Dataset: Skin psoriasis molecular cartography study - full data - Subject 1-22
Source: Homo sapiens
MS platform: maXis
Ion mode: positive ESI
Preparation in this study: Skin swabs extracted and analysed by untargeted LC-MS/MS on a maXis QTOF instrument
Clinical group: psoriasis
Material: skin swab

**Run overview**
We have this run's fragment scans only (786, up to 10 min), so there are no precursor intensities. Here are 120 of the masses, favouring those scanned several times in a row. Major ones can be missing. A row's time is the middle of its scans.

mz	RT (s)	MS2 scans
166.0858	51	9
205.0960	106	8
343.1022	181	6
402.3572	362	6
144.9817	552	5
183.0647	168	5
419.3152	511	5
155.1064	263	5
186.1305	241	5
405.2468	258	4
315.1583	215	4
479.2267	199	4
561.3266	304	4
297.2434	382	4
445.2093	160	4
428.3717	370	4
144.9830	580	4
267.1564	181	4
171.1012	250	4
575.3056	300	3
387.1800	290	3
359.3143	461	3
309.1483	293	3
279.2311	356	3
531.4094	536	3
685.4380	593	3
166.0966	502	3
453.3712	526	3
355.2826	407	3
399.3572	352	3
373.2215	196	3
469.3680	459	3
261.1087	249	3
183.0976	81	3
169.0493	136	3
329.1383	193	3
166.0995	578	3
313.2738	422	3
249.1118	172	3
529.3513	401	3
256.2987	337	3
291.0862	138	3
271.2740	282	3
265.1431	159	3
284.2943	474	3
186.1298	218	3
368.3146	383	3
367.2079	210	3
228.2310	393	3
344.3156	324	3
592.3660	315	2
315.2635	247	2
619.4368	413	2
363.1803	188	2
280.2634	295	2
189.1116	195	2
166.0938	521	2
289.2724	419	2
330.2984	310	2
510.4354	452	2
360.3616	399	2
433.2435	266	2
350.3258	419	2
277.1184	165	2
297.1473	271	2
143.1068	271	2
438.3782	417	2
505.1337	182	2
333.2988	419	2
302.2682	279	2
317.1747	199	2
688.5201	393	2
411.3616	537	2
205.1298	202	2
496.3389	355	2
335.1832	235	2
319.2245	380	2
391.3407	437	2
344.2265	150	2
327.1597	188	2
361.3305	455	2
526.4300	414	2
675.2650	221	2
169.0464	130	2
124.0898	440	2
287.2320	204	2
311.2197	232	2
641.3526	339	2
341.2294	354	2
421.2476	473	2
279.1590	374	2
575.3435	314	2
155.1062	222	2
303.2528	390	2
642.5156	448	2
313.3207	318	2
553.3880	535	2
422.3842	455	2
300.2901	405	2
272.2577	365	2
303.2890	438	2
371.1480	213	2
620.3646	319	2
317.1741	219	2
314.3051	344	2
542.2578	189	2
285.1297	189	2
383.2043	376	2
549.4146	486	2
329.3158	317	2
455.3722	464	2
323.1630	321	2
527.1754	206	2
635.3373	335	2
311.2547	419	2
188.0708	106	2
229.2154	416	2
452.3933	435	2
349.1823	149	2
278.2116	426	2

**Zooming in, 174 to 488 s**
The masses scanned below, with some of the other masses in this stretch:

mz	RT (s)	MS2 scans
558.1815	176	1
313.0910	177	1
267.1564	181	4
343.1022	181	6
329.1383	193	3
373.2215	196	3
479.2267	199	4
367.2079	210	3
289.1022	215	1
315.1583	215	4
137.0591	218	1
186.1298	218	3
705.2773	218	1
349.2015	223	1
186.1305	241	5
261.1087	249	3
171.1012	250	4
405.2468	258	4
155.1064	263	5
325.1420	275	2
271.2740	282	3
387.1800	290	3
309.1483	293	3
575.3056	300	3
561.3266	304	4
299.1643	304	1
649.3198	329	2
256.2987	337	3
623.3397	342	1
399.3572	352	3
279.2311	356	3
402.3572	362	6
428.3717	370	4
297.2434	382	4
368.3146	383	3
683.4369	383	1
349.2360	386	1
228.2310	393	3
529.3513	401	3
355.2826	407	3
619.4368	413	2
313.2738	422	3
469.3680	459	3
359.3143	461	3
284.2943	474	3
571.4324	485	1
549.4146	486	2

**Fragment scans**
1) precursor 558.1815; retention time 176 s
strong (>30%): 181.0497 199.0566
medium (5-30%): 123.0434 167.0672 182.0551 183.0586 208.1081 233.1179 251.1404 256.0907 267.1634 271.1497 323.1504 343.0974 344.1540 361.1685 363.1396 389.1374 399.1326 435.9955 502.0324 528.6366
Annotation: Likely formula C24H28O14 ([M+NH4]+, ion C24H32NO14+). (p = 0.86).
Assigned peaks: 399.1326: C21H21NO7+• | 344.1540: C12H26NO10+ | 323.1504: C17H23O6+ | 271.1497: C21H19+ | 233.1179: C14H17O3+ | 208.1081: C12H16O3+• | 181.0497: C9H9O4+ | 123.0434: C7H7O2+

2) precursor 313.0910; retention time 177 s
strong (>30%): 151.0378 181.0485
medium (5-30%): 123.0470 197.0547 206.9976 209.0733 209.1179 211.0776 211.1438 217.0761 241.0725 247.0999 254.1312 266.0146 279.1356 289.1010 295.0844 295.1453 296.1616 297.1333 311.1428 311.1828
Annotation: Mass differences fit C5H8O4 to 181.0485, C6H10O5 to 151.0378.

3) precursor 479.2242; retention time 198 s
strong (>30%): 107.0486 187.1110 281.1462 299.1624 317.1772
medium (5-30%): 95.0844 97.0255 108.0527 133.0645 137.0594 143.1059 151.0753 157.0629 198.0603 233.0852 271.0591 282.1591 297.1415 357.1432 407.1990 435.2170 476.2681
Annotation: Likely formula C25H34O9 ([M+H]+, ion C25H35O9+). A better scan would help confirm this. (p = 0.74).
Structure candidates for C25H34O9 [M+H]+, most likely first: 0.15 OCC1OC(OC(CCc2ccc(O)cc2)CC(O)CCc2ccc(O)cc2)C(O)C(O)C1O | 0.04 OCC1OC(OC(CCc2ccc(O)cc2)C(O)CCCc2ccc(O)cc2)C(O)C(O)C1O | 0.81 not listed
Assigned peaks: 299.1624: C19H23O3+ | 282.1591: C19H22O2+• | 187.1110: C13H15O+ | 151.0753: C9H11O2+ | 143.1059: C8H15O2+ | 137.0594: C8H9O2+ | 133.0645: C9H9O+ | 107.0486: C7H7O+ | 95.0844: C7H11+

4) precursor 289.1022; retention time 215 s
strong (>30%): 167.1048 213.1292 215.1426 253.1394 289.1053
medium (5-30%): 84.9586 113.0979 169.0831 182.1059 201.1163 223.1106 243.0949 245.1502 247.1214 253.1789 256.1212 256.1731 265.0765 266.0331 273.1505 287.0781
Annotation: Best ion formula, uncertain: C12H21N2O2S2+. A better scan would help confirm this.

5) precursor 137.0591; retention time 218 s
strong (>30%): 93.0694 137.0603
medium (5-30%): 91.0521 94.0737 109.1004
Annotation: Likely formula C8H8O2 ([M+H]+, ion C8H9O2+).

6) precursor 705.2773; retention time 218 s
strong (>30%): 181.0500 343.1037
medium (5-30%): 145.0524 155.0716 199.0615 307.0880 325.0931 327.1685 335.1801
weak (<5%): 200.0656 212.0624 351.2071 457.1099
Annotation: Likely formula C35H44O15 ([M+H]+, ion C35H45O15+). (p = 0.86). Class: Lignan glycosides. A better scan would help confirm this.
Structure candidates for C35H44O15 [M+H]+, most likely first: 0.13 COc1cc(CC(CO)C(CO)Cc2ccc(OC3OC(COC(=O)c4cc(OC)c(O)c(OC)c4)C(O)C(O)C3O)c(OC)c2)ccc1O (in silico) | 0.87 not listed
Assigned peaks: 457.1099: C23H21O10+ | 343.1037: C15H19O9+ | 335.1801: C26H23+ | 325.0931: C15H17O8+ | 307.0880: C8H19O12+ | 199.0615: C9H11O5+ | 181.0500: C9H9O4+

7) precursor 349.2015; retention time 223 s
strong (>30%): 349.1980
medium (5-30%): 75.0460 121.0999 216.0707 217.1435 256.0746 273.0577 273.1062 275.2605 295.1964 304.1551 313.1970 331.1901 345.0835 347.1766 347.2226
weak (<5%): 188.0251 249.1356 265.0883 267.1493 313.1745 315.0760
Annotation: Best ion formula, uncertain: C20H29O5+. A better scan would help confirm this.

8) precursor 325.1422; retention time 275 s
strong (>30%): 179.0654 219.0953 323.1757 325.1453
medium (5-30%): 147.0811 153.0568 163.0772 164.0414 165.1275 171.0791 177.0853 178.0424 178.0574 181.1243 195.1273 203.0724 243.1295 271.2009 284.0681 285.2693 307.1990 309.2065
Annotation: Best ion formula, uncertain: C20H21O4+. A better scan would help confirm this. Some main peaks are unassigned, so the spectrum may be mixed.

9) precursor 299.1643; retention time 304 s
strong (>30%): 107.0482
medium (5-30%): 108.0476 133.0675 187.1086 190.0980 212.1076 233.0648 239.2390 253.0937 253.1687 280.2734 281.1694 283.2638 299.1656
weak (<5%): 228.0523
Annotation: Likely formula C19H22O3 ([M+H]+, ion C19H23O3+). (p = 0.73).
Structure candidates for C19H22O3 [M+H]+, most likely first: 0.14 1,7-bis(4-hydroxyphenyl)heptan-3-one, O=C(CCCCc1ccc(O)cc1)CCc1ccc(O)cc1 | 0.04 1,7-bis(4-hydroxyphenyl)heptan-4-one, O=C(CCCc1ccc(O)cc1)CCCc1ccc(O)cc1 | 0.82 not listed
Assigned peaks: 299.1656: precursor | 190.0980: C12H14O2+• | 107.0482: C7H7O+

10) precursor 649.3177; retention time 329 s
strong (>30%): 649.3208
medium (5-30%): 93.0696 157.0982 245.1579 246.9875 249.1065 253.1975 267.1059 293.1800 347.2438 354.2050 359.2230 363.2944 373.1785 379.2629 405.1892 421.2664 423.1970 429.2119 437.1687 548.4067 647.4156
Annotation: Low-mass fragments fit 93.0696 C7H9+.

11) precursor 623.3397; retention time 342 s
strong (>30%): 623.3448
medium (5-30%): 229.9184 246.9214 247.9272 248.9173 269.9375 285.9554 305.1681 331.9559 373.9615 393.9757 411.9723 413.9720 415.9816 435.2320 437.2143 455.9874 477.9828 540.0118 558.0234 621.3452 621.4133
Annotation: Best ion formula, uncertain: C29H47N6O9+. This spectrum alone may not be enough to confirm it.

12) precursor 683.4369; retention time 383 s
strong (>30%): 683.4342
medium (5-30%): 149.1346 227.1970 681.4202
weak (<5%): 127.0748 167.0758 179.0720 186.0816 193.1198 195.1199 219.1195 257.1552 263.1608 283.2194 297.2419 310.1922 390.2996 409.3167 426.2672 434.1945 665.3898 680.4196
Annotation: Best ion formula, uncertain: C35H64NaO11+. This ion alone may not settle the call.

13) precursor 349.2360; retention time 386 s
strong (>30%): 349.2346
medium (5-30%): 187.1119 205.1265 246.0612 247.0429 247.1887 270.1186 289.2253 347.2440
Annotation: Best ion formula, uncertain: C21H33O4+.

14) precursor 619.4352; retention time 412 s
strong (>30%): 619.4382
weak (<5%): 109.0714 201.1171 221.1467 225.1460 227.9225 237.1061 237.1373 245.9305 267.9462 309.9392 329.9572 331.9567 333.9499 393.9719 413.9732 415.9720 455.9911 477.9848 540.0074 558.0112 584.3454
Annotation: Best ion formula, uncertain: C31H64NaO10+. This ion alone may not settle the call.

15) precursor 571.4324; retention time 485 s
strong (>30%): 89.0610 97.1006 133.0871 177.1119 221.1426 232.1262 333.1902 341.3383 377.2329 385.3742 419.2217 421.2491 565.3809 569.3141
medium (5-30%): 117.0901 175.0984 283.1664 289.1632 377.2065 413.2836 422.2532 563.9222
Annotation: Low-mass fragments fit 97.1006 C7H13+.

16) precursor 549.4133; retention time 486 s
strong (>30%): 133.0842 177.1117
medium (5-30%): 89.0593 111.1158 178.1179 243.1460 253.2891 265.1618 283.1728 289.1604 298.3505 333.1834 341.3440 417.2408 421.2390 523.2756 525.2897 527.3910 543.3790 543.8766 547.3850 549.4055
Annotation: Best ion formula, uncertain: C33H57O6+. A better scan would help confirm this. Some main peaks are unassigned, so the spectrum may be mixed.

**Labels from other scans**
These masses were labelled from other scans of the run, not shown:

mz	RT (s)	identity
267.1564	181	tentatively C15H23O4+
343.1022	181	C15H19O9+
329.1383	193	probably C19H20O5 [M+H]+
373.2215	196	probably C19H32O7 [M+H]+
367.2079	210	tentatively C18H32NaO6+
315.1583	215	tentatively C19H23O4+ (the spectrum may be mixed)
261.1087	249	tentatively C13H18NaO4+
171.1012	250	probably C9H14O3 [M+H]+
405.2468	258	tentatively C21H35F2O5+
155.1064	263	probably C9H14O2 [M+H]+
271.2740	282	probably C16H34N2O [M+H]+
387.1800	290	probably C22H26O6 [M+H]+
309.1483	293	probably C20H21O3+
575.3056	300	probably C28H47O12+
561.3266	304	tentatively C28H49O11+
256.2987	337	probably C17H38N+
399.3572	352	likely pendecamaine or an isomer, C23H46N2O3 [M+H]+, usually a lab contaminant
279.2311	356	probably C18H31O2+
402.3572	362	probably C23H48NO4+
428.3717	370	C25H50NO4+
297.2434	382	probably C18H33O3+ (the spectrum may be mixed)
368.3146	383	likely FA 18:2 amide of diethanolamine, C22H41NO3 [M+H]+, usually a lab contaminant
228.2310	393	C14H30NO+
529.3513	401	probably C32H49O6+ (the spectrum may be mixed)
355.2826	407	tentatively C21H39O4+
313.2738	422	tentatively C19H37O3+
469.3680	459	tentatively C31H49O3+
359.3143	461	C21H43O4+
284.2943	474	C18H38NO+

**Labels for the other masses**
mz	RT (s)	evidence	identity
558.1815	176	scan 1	probably C24H28O14 [M+NH4]+
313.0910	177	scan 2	unassigned
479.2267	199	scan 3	probably C25H34O9 [M+H]+
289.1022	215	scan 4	tentatively C12H21N2O2S2+
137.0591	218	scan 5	probably C8H8O2 [M+H]+
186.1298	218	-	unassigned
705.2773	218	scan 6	probably C35H44O15 [M+H]+
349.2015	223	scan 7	tentatively C20H29O5+
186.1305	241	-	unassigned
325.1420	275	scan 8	tentatively C20H21O4+ (the spectrum may be mixed)
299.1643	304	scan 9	probably C19H22O3 [M+H]+
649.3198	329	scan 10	unassigned
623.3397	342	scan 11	tentatively C29H47N6O9+
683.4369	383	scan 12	tentatively C35H64NaO11+
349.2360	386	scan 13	tentatively C21H33O4+
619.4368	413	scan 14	tentatively C31H64NaO10+
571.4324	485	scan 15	unassigned
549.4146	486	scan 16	tentatively C33H57O6+ (the spectrum may be mixed)